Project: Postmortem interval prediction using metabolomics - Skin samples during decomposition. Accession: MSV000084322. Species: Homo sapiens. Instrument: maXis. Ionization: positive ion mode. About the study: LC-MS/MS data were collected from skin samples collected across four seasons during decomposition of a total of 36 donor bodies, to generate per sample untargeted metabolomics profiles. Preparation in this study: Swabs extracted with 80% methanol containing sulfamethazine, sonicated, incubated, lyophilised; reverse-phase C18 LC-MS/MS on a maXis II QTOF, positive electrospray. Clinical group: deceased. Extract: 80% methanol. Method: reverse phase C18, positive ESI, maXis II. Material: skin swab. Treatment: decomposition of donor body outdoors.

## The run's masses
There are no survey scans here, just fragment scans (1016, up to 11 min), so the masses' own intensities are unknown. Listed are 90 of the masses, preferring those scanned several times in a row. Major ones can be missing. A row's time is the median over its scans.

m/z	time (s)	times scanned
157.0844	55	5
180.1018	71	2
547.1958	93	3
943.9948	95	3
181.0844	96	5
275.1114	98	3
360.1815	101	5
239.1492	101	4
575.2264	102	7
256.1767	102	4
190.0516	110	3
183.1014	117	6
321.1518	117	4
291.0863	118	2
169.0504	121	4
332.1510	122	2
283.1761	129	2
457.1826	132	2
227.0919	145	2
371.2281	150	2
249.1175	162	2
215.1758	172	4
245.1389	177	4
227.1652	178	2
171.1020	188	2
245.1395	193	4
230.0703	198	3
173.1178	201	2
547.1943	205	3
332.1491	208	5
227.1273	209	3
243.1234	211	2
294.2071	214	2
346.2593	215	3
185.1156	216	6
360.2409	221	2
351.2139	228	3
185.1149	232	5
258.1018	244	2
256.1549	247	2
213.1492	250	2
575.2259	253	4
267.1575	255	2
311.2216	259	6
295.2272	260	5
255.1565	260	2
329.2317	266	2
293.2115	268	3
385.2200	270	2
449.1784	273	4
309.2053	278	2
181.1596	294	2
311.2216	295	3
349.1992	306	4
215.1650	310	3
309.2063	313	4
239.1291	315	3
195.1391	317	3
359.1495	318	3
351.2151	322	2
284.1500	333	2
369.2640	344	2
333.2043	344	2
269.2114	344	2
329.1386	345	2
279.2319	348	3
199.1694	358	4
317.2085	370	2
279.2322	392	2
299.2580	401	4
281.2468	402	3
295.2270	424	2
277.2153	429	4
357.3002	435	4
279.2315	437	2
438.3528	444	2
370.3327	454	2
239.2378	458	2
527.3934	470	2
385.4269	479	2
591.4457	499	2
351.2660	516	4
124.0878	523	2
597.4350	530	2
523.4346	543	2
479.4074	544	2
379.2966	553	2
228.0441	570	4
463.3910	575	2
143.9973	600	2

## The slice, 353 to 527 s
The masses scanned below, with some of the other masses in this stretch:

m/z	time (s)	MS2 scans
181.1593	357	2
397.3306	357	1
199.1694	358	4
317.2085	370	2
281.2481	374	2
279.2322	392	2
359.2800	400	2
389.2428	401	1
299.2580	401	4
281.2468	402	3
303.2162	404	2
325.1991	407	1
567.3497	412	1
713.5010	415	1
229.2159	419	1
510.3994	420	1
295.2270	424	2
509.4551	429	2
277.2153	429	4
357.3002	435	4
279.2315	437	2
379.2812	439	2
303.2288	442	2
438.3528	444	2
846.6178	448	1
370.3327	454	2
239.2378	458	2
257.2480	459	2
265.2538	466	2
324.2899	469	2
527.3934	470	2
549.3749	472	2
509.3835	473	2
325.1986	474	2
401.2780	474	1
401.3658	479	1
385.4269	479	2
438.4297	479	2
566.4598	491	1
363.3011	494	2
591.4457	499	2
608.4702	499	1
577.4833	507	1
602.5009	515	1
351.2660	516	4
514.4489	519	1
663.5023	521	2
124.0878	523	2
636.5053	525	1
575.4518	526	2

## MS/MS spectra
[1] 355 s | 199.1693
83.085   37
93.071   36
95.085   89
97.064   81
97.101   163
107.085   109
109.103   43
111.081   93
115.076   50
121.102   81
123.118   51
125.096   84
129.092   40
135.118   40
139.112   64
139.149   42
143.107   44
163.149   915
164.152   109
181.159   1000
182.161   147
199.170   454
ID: C12H22O2, seen as [M+H]+. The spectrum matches gamma-Dodecalactone, CCCCCCCCC1CCC(=O)O1 (MSI level 2). (Organoheterocyclic compounds / Lactones).
Annotated peaks: m/z 199.170 C12H23O2+ precursor; m/z 181.159 C12H21O+ (loss of H2O); m/z 163.149 C12H19+ (loss of 2 H2O); m/z 143.107 C8H15O2+ (loss of C4H8); m/z 139.112 C9H15O+ (loss of C3H8O); m/z 135.118 C10H15+; m/z 129.092 C7H13O2+ (loss of C5H10); m/z 125.096 C8H13O+ (loss of C4H10O); m/z 123.118 C9H15+ (loss of C3H8O2); m/z 121.102 C9H13+; m/z 115.076 C6H11O2+ (loss of C6H12); m/z 111.081 C7H11O+ (loss of C5H12O); m/z 107.085 C8H11+; m/z 97.101 C7H13+; m/z 95.085 C7H11+; m/z 83.085 C6H11+

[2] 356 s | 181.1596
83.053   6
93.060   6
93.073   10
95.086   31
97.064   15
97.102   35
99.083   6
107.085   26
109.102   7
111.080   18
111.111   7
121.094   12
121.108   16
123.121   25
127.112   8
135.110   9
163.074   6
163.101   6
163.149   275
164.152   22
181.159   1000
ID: Appears at about the same time as scan 1, and together they fit one molecule, C12H22O2, as [M+H]+ there and [M+H-H2O]+ here. So this ion is probably C12H21O+.
Annotated peaks: m/z 181.159 C12H21O+ precursor; m/z 163.149 C12H19+ (loss of H2O); m/z 111.080 C7H11O+ (loss of C5H10); m/z 107.085 C8H11+ (loss of C4H10O); m/z 97.102 C7H13+ (loss of C5H8O); m/z 97.064 C6H9O+ (loss of C6H12); m/z 95.086 C7H11+ (loss of C5H10O)

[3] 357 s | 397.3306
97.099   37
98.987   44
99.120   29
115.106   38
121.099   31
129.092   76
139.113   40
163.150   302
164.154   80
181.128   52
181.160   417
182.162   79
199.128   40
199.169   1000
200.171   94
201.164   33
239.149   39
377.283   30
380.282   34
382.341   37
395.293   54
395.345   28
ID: Comes out with scan 1, and the two masses fit one molecule, C12H22O2, as [M+H]+ there and [2M+H]+ here. So this ion is probably C24H45O4+.
Annotated peaks: m/z 199.169 C12H23O2+; m/z 181.160 C12H21O+; m/z 129.092 C7H13O2+

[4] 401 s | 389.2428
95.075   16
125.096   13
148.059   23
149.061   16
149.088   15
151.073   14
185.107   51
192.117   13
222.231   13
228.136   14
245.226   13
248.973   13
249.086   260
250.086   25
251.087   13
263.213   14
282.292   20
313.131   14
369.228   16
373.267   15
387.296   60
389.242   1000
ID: Tentative formulas, best first: C22H33N2O4+, score 0.10.

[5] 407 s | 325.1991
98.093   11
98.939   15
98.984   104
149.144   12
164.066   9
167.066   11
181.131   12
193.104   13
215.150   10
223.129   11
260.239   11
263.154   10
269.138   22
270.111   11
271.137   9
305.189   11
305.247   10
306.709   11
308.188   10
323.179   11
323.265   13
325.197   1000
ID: Likely formula C16H30O5 ([M+Na]+, ion C16H30NaO5+). (p = 0.92). Likely class: Fatty Acyls. This ion alone may not settle the call.
Annotated peaks: m/z 325.197 C16H30NaO5+ precursor; m/z 269.138 C12H22NaO5+ (loss of C4H8); m/z 223.129 C11H20NaO3+; m/z 167.066 C7H12NaO3+

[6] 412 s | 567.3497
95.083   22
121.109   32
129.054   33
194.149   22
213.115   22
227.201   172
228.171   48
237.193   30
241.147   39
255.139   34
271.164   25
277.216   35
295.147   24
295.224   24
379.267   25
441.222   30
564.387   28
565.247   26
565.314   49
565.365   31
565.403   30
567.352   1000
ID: Best ion formula, uncertain: C29H52NaO9+. This ion alone may not settle the call.

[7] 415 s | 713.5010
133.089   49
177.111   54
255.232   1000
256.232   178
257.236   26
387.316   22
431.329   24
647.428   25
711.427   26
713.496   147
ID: [M+H]+ of C36H72O13; a weak lead is CCCCCCCCCCCCCC(=O)OCCOCCOCCOCCOCCOCCOCCOCCOCCOCCOCCO or something close to it. (p = 0.70).
Annotated peaks: m/z 255.232 C16H31O2+; m/z 177.111 C8H17O4+

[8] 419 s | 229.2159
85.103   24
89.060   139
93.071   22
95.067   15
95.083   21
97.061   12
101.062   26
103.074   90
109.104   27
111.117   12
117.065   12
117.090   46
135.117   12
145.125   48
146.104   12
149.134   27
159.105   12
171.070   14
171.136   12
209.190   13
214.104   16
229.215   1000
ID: Ion formula C14H29O2+; adduct and structure open. (p = 0.98). Likely class: Fatty Acyls.
Chance of each structure for C14H28O2 [M+H]+: 0.20 Ethyl dodecanoate, CCCCCCCCCCCC(=O)OCC; 0.10 Methyl tridecanoate, CCCCCCCCCCCCC(=O)OC; 0.09 Dodecyl acetate, CCCCCCCCCCCCOC(C)=O; 0.04 Myristic acid, CCCCCCCCCCCCCC(=O)O; 0.57 other
Annotated peaks: m/z 229.215 C14H29O2+ precursor; m/z 149.134 C11H17+; m/z 117.090 C6H13O2+; m/z 111.117 C8H15+; m/z 103.074 C5H11O2+; m/z 101.062 C5H9O2+; m/z 93.071 C7H9+; m/z 85.103 C6H13+

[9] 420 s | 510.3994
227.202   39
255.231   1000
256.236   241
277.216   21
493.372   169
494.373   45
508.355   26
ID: [M+NH4]+ of C26H52O8; a weak lead is CCCCCCCCCCCCCC(=O)OCCOCCOCCOCCOCCOCCO or something close to it. (p = 0.57). Likely class: Fatty Acyls.
Annotated peaks: m/z 493.372 C26H53O8+ (loss of NH3); m/z 255.231 C16H31O2+

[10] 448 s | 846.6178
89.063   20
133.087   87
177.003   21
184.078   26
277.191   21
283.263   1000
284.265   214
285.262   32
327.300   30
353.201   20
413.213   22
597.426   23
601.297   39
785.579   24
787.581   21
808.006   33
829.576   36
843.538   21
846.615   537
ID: [M+NH4]+ of C42H84O15; probably CCCCCCCCCCCCCCCC(=O)OCCOCCOCCOCCOCCOCCOCCOCCOCCOCCOCCOCCOCCO or a near isomer. (p = 0.70).
Annotated peaks: m/z 846.615 C42H88NO15+ precursor; m/z 283.263 C18H35O2+; m/z 133.087 C6H13O3+

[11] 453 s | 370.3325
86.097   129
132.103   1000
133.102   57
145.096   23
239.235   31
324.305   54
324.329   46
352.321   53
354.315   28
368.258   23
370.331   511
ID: Likely formula C22H43NO3 ([M+H]+, ion C22H44NO3+). (p = 0.94). Likely class: Carboxylic acids and derivatives.
Chance of each structure for C22H43NO3 [M+H]+: 0.38 Leu-C16:0, CCCCCCCCCCCCCCCC(=O)NC(CC(C)C)C(=O)O; 0.15 N-Palmitoyl isoleucine, CCCCCCCCCCCCCCCC(=O)NC(C(=O)O)C(C)CC; 0.47 other
Annotated peaks: m/z 370.331 C22H44NO3+ precursor; m/z 352.321 C22H42NO2+ (loss of H2O); m/z 324.329 C21H42NO+ (loss of CH2O2); m/z 133.102 C10H13+; m/z 132.103 C6H14NO2+; m/z 86.097 C5H12N+

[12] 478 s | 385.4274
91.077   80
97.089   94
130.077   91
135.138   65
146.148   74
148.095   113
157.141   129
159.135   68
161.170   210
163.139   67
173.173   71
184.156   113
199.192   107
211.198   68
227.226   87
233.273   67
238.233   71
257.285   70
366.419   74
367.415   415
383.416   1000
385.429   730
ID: Precursor loses H2O to 367.415.

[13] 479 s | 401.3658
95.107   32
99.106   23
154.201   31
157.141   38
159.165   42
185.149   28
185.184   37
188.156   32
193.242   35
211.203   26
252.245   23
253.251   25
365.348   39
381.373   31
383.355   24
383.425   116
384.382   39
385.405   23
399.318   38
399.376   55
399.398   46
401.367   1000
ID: Precursor loses H2O to 383.355, 2 H2O to 365.348.

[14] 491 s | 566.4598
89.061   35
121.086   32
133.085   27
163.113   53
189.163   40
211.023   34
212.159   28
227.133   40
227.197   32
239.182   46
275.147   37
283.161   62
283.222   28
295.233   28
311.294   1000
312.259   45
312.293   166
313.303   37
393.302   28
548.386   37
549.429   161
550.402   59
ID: [M+NH4]+ of C30H60O8; a weak lead is CCCCCCCCCCCCCCCCCC(=O)OCCOCCOCCOCCOCCOCCO or something close to it. (p = 0.66). Likely class: Fatty Acyls.
Annotated peaks: m/z 311.294 C20H39O2+; m/z 189.163 C14H21+; m/z 163.113 C11H15O+

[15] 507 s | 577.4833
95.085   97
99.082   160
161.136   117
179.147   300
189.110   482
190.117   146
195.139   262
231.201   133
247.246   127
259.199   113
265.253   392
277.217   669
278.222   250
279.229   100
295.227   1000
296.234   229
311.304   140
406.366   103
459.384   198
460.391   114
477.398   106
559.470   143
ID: Ion formula C36H65O5+; adduct and structure open. (p = 0.98).
Annotated peaks: m/z 559.470 C36H63O4+ (loss of H2O); m/z 477.398 C30H53O4+; m/z 459.384 C30H51O3+; m/z 295.227 C18H31O3+; m/z 279.229 C18H31O2+; m/z 277.217 C18H29O2+; m/z 265.253 C18H33O+; m/z 195.139 C12H19O2+; m/z 189.110 C9H17O4+; m/z 99.082 C6H11O+; m/z 95.085 C7H11+

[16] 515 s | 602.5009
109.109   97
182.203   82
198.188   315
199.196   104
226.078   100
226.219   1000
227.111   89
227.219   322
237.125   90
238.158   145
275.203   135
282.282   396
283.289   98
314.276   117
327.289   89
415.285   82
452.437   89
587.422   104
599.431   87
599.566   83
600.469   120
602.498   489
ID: Best ion formula, uncertain: C34H68NO7+. A better scan would help confirm this. (p = 0.89).
Annotated peaks: m/z 602.498 C34H68NO7+ precursor; m/z 327.289 C20H39O3+; m/z 282.282 C18H36NO+; m/z 275.203 C18H27O2+; m/z 238.158 C17H20N+; m/z 237.125 C17H17O+; m/z 227.111 C8H19O7+; m/z 226.219 C14H28NO+

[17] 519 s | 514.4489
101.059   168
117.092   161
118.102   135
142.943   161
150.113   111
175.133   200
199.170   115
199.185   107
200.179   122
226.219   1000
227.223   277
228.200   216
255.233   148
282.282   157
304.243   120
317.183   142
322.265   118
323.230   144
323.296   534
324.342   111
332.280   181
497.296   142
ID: Likely formula C30H59NO5 ([M+H]+, ion C30H60NO5+). A better scan would help confirm this. (p = 0.79).
Chance of each structure for C30H59NO5 [M+H]+: 0.13 CCCCCCCCCCCC(=O)NCCOCCOCCOC(=O)CCCCCCCCCCC (in silico); 0.87 other
Annotated peaks: m/z 332.280 C18H38NO4+; m/z 323.296 C21H39O2+; m/z 282.282 C18H36NO+; m/z 255.233 C16H31O2+; m/z 226.219 C14H28NO+; m/z 199.170 C12H23O2+; m/z 175.133 C9H19O3+; m/z 150.113 C6H16NO3+; m/z 117.092 C6H13O2+; m/z 101.059 C5H9O2+

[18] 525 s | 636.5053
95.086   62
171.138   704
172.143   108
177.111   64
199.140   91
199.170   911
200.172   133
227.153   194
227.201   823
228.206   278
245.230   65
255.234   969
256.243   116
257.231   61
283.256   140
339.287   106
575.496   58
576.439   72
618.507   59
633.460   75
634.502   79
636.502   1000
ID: Ion formula C34H70NO9+; adduct and structure open. (p = 0.97).
Annotated peaks: m/z 636.502 C34H70NO9+ precursor; m/z 339.287 C21H39O3+; m/z 255.234 C16H31O2+; m/z 227.201 C14H27O2+; m/z 199.170 C12H23O2+; m/z 171.138 C10H19O2+; m/z 95.086 C7H11+

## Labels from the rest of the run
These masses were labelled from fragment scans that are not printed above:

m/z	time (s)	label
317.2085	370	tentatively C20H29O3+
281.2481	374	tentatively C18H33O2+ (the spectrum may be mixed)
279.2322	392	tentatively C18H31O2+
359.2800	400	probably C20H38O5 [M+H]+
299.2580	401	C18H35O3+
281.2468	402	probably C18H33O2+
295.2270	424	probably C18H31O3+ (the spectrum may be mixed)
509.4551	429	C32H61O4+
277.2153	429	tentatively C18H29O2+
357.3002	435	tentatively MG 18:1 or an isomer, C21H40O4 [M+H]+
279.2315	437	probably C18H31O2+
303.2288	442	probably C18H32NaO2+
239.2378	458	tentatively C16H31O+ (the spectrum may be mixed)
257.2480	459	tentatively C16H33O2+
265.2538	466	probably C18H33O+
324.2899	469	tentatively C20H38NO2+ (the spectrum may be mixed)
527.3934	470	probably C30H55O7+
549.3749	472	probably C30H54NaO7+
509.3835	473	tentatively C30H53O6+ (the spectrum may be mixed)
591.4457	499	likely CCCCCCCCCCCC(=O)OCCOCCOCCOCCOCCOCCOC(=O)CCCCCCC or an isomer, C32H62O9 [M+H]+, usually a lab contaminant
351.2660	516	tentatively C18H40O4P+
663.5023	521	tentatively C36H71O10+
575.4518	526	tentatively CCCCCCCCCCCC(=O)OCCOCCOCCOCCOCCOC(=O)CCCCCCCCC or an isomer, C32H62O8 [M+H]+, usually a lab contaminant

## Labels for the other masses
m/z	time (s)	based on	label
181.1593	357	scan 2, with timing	probably [M+H-H2O]+ of the molecule that gives 199.1694 (putatively gamma-Dodecalactone)
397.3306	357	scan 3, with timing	probably [2M+H]+ of the molecule that gives 199.1694 (putatively gamma-Dodecalactone)
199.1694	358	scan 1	putatively gamma-Dodecalactone, C12H22O2 [M+H]+
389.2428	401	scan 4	unassigned
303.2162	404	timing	probably [M+H]+ of the molecule that gives 325.1991 (C16H30O5)
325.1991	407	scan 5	probably C16H30O5 [M+Na]+
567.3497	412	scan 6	tentatively C29H52NaO9+
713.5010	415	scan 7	tentatively CCCCCCCCCCCCCC(=O)OCCOCCOCCOCCOCCOCCOCCOCCOCCOCCOCCO or an isomer, C36H72O13 [M+H]+, usually a lab contaminant
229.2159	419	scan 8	C14H29O2+
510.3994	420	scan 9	tentatively CCCCCCCCCCCCCC(=O)OCCOCCOCCOCCOCCOCCO or an isomer, C26H52O8 [M+NH4]+, usually a lab contaminant
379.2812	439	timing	probably [M+Na]+ of the molecule that gives 357.3002 (tentatively MG 18:1 or an isomer)
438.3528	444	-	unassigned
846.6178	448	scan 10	likely CCCCCCCCCCCCCCCC(=O)OCCOCCOCCOCCOCCOCCOCCOCCOCCOCCOCCOCCOCCO or an isomer, C42H84O15 [M+NH4]+, usually a lab contaminant
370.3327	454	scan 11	probably C22H43NO3 [M+H]+
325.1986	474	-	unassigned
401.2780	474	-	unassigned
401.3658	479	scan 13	unassigned
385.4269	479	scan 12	unassigned
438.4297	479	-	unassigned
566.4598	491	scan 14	tentatively CCCCCCCCCCCCCCCCCC(=O)OCCOCCOCCOCCOCCOCCO or an isomer, C30H60O8 [M+NH4]+, usually a lab contaminant
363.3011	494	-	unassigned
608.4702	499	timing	probably [M+NH4]+ of the molecule that gives 591.4457 (C32H62O9), usually a lab contaminant
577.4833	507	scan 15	C36H65O5+
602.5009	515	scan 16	tentatively C34H68NO7+
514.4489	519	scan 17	probably C30H59NO5 [M+H]+
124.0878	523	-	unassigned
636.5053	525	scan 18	C34H70NO9+

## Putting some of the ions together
- At 358 s, 3 masses probably come from one molecule, putatively gamma-Dodecalactone (C12H22O2): 199.1694 [M+H]+, 181.1593 [M+H-H2O]+ and 397.3306 [2M+H]+.
- At 407 s, 2 masses probably come from one molecule, C16H30O5: 325.1991 [M+Na]+ and 303.2162 [M+H]+.
- At 435 s, 2 masses probably come from one molecule, tentatively MG 18:1 or an isomer (C21H40O4): 357.3002 [M+H]+ and 379.2812 [M+Na]+.
- At 499 s, 2 masses probably come from one molecule, likely CCCCCCCCCCCC(=O)OCCOCCOCCOCCOCCOCCOC(=O)CCCCCCC or an isomer (C32H62O9), usually a lab contaminant: 591.4457 [M+H]+ and 608.4702 [M+NH4]+.